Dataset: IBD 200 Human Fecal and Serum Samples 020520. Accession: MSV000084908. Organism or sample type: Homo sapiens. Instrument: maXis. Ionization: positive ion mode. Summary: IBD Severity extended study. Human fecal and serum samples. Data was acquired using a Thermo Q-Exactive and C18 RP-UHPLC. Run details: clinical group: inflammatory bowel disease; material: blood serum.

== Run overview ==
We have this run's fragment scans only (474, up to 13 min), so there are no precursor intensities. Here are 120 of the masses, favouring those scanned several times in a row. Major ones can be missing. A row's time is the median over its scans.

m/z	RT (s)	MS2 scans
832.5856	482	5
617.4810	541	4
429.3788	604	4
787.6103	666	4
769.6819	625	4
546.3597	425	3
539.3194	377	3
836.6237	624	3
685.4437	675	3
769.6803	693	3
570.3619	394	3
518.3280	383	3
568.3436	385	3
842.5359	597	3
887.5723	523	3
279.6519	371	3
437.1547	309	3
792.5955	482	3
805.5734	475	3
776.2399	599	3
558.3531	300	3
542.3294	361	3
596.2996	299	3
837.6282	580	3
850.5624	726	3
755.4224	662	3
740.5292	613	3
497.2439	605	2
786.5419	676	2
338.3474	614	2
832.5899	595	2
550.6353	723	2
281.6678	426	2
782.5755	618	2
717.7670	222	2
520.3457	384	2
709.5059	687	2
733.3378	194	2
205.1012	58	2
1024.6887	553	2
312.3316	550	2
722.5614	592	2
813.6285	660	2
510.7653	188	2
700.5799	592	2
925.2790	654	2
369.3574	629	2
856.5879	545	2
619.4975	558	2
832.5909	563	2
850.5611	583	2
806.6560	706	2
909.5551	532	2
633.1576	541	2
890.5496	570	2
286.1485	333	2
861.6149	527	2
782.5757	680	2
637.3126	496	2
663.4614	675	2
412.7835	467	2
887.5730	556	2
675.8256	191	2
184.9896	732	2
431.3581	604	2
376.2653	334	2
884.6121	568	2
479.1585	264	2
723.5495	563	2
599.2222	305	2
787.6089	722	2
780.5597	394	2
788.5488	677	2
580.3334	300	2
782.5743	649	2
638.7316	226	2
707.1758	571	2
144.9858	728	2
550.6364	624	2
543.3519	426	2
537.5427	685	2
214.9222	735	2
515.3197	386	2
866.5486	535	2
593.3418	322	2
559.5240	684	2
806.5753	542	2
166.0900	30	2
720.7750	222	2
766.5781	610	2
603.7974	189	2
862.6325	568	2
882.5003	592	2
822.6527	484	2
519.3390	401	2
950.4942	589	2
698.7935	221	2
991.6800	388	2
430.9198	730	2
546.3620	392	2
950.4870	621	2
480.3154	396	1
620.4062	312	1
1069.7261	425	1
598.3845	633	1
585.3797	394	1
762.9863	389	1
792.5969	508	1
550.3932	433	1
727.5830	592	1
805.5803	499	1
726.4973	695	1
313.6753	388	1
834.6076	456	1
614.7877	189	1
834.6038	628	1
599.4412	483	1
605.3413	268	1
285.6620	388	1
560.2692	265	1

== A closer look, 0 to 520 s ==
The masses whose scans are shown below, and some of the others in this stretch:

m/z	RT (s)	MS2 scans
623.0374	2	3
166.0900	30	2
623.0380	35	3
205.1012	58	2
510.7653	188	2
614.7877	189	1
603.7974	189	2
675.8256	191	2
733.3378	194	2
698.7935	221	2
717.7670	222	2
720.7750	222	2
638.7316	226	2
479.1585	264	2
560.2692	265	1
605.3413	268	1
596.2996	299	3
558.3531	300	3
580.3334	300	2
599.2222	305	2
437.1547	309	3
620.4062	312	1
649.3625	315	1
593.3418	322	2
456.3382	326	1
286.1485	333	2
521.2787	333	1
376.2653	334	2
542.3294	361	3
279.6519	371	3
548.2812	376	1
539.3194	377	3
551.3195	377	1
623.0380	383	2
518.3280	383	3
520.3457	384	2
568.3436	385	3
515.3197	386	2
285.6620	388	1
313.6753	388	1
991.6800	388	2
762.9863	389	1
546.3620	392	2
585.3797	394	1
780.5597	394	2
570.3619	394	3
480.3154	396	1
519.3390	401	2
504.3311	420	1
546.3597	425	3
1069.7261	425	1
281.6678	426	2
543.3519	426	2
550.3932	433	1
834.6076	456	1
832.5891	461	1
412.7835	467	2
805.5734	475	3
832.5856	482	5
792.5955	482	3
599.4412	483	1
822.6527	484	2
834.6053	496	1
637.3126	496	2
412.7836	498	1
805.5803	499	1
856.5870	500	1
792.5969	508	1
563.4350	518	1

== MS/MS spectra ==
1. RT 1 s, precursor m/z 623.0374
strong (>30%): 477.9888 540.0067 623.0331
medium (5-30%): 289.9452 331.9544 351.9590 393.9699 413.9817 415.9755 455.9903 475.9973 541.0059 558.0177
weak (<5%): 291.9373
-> Likely inorganic or metal-containing ion. A better scan would help confirm this.

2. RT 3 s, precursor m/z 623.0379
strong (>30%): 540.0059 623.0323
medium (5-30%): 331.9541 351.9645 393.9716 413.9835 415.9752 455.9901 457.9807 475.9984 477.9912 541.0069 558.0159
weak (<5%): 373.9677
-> Likely inorganic or metal-containing ion. A better scan would help confirm this.

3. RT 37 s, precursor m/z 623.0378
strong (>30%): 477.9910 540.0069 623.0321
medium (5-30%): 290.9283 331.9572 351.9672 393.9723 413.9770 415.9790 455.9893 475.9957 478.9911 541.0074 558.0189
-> Likely inorganic or metal-containing ion. A better scan would help confirm this.

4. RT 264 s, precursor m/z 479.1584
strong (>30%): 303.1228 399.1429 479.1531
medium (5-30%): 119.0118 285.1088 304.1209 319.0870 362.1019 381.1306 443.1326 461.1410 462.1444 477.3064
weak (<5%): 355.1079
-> Ion formula probably C21H28NaO11+.
Fragment ions: 399.1429: C20H24NaO7+; 461.1410: C21H26NaO10+; 479.1531: precursor

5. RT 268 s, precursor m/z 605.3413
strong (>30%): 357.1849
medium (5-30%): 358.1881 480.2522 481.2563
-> Ion C34H45N4O6+, likely [M+H]+ of C34H44N4O6; structure open. Likely class: Tetrapyrroles and derivatives.
Fragment ions: 357.1849: C25H25O2+; 481.2563: C29H37O6+

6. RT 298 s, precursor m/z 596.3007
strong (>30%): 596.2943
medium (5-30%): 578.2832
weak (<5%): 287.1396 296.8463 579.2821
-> Ion formula C29H51KNO7S+; adduct and structure open. Another ion of the same compound would help confirm this.

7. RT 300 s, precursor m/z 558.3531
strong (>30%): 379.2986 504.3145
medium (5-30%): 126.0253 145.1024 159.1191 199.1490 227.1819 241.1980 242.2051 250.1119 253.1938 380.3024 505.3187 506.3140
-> [M+H]+ of C29H51NO7S; a weak lead is CC(CCCC(C)C1CCC2C3C(O)CC4CC(O)CCC4(C)C3CC(O)C12C)C(=O)NCCS(=O)(=O)O or something close to it. Likely class: Steroids and steroid derivatives.
Chance of each structure for C29H51NO7S [M+H]+: CC(CCCC(C)C1CCC2C3C(O)CC4CC(O)CCC4(C)C3CC(O)C12C)C(=O)NCCS(=O)(=O)O, p=0.27; CC(CCCC(C)C1C(O)CC2C3C(O)CC4CC(O)CCC4(C)C3CCC21C)C(=O)NCCS(=O)(=O)O (in silico), p=0.06; CC(CCCC(C)C1CCC2C3C(O)CC4CC(O)CC(O)C4(C)C3CCC12C)C(=O)NCCS(=O)(=O)O, p=0.05; none of these, p=0.62
Fragment ions: 145.1024: C11H13+; 159.1191: C9H19S+; 241.1980: C15H29S+; 250.1119: C10H20NO4S+; 253.1938: C19H25+; 504.3145: C29H46NO4S+; 506.3140: C25H48NO7S+

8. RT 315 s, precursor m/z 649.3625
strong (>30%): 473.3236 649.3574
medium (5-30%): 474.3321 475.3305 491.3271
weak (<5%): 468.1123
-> Ion formula probably C33H54NaO11+. A better scan would help confirm this.
Fragment ions: 473.3236: C27H46NaO5+; 649.3574: precursor

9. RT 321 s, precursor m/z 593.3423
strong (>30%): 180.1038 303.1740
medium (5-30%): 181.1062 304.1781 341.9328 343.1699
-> [M+H]+ of C33H44N4O6; best candidate, uncertain: Urobilinogen, CCC1=C(C)C(Cc2[nH]c(Cc3[nH]c(CC4NC(=O)C(C)=C4CC)c(C)c3CCC(=O)O)c(CCC(=O)O)c2C)NC1=O. Likely class: Tetrapyrroles and derivatives.
Chance of each structure for C33H44N4O6 [M+H]+: Urobilinogen, CCC1=C(C)C(Cc2[nH]c(Cc3[nH]c(CC4NC(=O)C(C)=C4CC)c(C)c3CCC(=O)O)c(CCC(=O)O)c2C)NC1=O, p=0.64; CCC1=C(C)C(Cc2[nH]c(Cc3[nH]c(CC4NC(=O)C(CC)=C4C)c(C)c3CCC(=O)O)c(CCC(=O)O)c2C)NC1=O, p=0.06; none of these, p=0.30
Fragment ions: 180.1038: C10H14NO2+; 303.1740: C22H23O+; 343.1699: C24H23O2+

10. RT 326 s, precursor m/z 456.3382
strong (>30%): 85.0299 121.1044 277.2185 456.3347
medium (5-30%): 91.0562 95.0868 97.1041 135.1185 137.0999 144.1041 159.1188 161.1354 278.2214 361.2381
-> Ion formula probably C25H46NO6+.
Fragment ions: 85.0299: C4H5O2+; 95.0868: C7H11+; 135.1185: C10H15+; 277.2185: C18H29O2+; 361.2381: C22H33O4+; 456.3347: precursor

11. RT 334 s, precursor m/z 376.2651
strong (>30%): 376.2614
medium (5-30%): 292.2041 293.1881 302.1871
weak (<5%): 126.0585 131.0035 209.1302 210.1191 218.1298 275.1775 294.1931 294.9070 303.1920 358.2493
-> Likely CC(C)(C)C(=O)Nc1cc(NC(=O)C(C)(C)C)cc(NC(=O)C(C)(C)C)c1 (C21H33N3O3, [M+H]+).
Chance of each structure for C21H33N3O3 [M+H]+: CC(C)(C)C(=O)Nc1cc(NC(=O)C(C)(C)C)cc(NC(=O)C(C)(C)C)c1, p=0.75; none of these, p=0.25
Fragment ions: 209.1302: C11H17N2O2+; 218.1298: C12H16N3O+; 275.1775: C16H23N2O2+ (*c1cc(NC(=O)C(C)(C)C)cc(NC(=O)C(C)(C)C)c1); 302.1871: C17H24N3O2+; 358.2493: C21H32N3O2+; 376.2614: precursor

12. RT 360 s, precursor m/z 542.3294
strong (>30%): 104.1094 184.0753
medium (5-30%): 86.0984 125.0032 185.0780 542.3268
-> Likely the lipid LPC 20:5 (C28H48NO7P, [M+H]+).

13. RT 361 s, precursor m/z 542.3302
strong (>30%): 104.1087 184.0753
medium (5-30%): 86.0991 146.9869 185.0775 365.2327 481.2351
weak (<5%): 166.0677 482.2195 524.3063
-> Likely the lipid LPC 20:5 (C28H48NO7P, [M+H]+).
Fragment ions: 104.1087: C5H14NO+

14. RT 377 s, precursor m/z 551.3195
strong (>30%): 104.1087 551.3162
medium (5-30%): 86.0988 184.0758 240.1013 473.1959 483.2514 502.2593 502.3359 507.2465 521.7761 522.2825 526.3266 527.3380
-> Ion formula probably C30H48O7P+. Another ion of the same compound would help confirm this. Much of the strong signal is not assigned to this ion.

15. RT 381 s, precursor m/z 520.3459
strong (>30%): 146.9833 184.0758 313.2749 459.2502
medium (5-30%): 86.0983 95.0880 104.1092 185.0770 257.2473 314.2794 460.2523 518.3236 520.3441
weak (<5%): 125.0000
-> Ion C26H51NO7P+, likely [M+H]+ of C26H50NO7P; structure open. A better scan would help confirm this.
Fragment ions: 86.0983: C5H12N+; 125.0000: C2H6O4P+; 146.9833: C4H4O4P+; 257.2473: C16H33O2+; 313.2749: C19H37O3+; 520.3441: precursor

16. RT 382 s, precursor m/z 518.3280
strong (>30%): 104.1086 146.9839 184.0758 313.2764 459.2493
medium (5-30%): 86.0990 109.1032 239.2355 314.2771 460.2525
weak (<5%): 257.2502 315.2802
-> Likely the lipid LPC 16:0 (C24H50NO7P, [M+Na]+).
Fragment ions: 104.1086: C5H14NO+; 146.9839: C4H4O4P+; 239.2355: C16H31O+; 257.2502: C16H33O2+; 459.2493: C21H41NaO7P+

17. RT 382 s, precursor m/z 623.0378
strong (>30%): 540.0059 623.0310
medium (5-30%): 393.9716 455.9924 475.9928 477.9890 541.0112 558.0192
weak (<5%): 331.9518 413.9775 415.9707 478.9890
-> Likely inorganic or metal-containing ion. A better scan would help confirm this.

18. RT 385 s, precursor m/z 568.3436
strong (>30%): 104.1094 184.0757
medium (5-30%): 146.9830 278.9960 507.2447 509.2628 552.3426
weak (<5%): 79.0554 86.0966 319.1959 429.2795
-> Likely the lipid LPC 22:6 (C30H50NO7P, [M+H]+).
Fragment ions: 79.0554: C6H7+; 86.0966: C5H12N+; 146.9830: C4H4O4P+; 509.2628: C27H42O7P+

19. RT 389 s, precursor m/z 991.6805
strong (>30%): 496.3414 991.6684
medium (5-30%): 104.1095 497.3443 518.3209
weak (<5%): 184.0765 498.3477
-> Ion formula probably C48H101N2O14P2+. Likely class: Glycerophospholipids.

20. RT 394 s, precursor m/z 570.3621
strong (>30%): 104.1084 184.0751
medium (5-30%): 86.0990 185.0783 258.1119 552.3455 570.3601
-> Ion formula probably C30H53NO7P+. A better scan would help confirm this.
Fragment ions: 104.1084: C5H14NO+; 552.3455: C30H51NO6P+; 570.3601: precursor

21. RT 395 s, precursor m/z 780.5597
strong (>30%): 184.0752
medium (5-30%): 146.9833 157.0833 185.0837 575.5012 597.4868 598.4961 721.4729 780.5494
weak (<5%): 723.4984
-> Ion formula probably C42H80NNaO8P+. Likely class: Glycerophospholipids.
Fragment ions: 157.0833: C6H14NaO3+; 721.4729: C39H71NaO8P+; 723.4984: C39H73NaO8P+; 780.5494: precursor

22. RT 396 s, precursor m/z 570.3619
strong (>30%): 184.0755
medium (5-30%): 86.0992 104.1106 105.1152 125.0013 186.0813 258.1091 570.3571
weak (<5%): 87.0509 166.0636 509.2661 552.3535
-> Ion formula probably C30H53NO7P+. A better scan would help confirm this.
Fragment ions: 125.0013: C2H6O4P+; 258.1091: C8H21NO6P+; 570.3571: precursor

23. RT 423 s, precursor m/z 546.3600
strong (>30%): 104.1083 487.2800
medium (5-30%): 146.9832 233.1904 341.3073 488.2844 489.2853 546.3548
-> Ion formula probably C28H53NO7P+. A better scan would help confirm this.
Fragment ions: 104.1083: C5H14NO+; 146.9832: C4H4O4P+; 233.1904: C16H25O+; 487.2800: C25H44O7P+; 546.3548: precursor

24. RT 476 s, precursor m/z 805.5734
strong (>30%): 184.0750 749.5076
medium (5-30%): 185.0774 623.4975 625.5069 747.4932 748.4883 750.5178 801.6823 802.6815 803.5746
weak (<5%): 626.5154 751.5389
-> Ion formula C42H82N2O10P+; adduct and structure open. Likely class: Glycerophospholipids.
Fragment ions: 625.5069: C36H70N2O4P+; 747.4932: C38H72N2O10P+; 749.5076: C38H74N2O10P+; 751.5389: C42H76N2O7P+

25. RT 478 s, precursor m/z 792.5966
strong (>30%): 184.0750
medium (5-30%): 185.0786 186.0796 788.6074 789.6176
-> Ion C46H83NO7P+, likely [M+H]+ of C46H82NO7P; structure open. Likely class: Glycerophospholipids.

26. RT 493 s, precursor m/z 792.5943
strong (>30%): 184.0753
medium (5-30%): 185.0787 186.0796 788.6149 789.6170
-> Ion C46H83NO7P+, likely [M+H]+ of C46H82NO7P; structure open. Likely class: Glycerophospholipids.

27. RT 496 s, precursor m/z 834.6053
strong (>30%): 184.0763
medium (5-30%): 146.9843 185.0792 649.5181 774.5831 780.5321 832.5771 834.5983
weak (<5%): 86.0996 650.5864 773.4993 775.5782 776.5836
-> Likely the lipid PC 40:6 (C48H84NO8P, [M+H]+).
Fragment ions: 146.9843: C4H4O4P+; 834.5983: precursor

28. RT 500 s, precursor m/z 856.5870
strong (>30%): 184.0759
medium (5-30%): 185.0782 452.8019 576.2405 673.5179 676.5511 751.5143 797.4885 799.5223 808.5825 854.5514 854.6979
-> Comes out with scan 27, and the two masses fit one molecule, C48H84NO8P, as [M+H]+ there and [M+Na]+ here. The ion is then C48H84NNaO8P+.
Fragment ions: 799.5223: C45H77NaO8P+

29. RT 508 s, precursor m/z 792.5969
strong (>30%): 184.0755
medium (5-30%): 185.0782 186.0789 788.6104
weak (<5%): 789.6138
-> Ion C46H83NO7P+, likely [M+H]+ of C46H82NO7P; structure open. Likely class: Glycerophospholipids.

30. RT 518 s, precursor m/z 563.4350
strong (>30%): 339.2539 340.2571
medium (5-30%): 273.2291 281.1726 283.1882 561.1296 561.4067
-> Ion formula probably C32H60NaO6+. A better scan would help confirm this.

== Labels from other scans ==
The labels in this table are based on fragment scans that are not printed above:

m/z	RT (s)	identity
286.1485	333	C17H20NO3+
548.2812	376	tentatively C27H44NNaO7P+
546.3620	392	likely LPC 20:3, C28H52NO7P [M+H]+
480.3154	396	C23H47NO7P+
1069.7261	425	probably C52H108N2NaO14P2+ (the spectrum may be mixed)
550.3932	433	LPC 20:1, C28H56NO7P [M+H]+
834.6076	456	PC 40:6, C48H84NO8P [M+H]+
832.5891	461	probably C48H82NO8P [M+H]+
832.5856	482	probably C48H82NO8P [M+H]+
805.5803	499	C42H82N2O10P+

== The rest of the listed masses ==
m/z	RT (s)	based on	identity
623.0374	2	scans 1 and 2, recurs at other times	probably an inorganic or metal-containing ion (perhaps background, or a peak's tail)
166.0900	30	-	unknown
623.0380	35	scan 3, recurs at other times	probably an inorganic or metal-containing ion (perhaps background, or a peak's tail)
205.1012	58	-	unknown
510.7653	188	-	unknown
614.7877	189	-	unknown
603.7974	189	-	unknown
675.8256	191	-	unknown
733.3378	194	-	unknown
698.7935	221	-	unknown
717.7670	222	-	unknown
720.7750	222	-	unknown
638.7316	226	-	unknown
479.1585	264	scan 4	tentatively C21H28NaO11+
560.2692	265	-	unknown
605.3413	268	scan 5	probably C34H44N4O6 [M+H]+
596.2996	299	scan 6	probably C29H51KNO7S+
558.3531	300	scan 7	tentatively CC(CCCC(C)C1CCC2C3C(O)CC4CC(O)CCC4(C)C3CC(O)C12C)C(=O)NCCS(=O)(=O)O or an isomer, C29H51NO7S [M+H]+
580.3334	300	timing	probably [M+Na]+ of the molecule that gives 558.3531 (C29H51NO7S)
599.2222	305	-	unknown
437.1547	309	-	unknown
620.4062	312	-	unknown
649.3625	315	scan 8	tentatively C33H54NaO11+
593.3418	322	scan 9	tentatively Urobilinogen, C33H44N4O6 [M+H]+
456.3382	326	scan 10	tentatively C25H46NO6+
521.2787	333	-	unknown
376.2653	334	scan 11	likely CC(C)(C)C(=O)Nc1cc(NC(=O)C(C)(C)C)cc(NC(=O)C(C)(C)C)c1, C21H33N3O3 [M+H]+, usually a lab contaminant
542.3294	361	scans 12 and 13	likely LPC 20:5, C28H48NO7P [M+H]+
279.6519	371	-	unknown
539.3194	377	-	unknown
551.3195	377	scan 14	tentatively C30H48O7P+ (the spectrum may be mixed)
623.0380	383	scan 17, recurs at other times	probably an inorganic or metal-containing ion (perhaps background, or a peak's tail)
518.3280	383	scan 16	likely LPC 16:0, C24H50NO7P [M+Na]+
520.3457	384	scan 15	probably C26H50NO7P [M+H]+
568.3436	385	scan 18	likely LPC 22:6, C30H50NO7P [M+H]+
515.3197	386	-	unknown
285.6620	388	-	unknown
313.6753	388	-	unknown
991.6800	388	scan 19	tentatively C48H101N2O14P2+
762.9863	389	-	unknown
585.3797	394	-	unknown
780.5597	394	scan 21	tentatively C42H80NNaO8P+
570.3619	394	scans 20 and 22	tentatively C30H53NO7P+
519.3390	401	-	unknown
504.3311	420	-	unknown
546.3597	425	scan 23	tentatively C28H53NO7P+
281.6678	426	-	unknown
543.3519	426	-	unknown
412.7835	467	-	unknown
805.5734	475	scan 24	C42H82N2O10P+
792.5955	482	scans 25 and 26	probably C46H82NO7P [M+H]+
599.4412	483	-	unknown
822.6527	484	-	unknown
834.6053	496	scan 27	likely PC 40:6, C48H84NO8P [M+H]+
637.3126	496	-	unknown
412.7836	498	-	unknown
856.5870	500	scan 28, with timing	probably [M+Na]+ of the molecule that gives 834.6053 (likely PC 40:6)
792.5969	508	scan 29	probably C46H82NO7P [M+H]+
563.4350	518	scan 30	tentatively C32H60NaO6+

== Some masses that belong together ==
- At 300 s, 2 masses probably come from one molecule, tentatively CC(CCCC(C)C1CCC2C3C(O)CC4CC(O)CCC4(C)C3CC(O)C12C)C(=O)NCCS(=O)(=O)O or an isomer (C29H51NO7S): 558.3531 [M+H]+ and 580.3334 [M+Na]+.
- At 496 s, 2 masses probably come from one molecule, likely PC 40:6 (C48H84NO8P): 834.6053 [M+H]+ and 856.5870 [M+Na]+.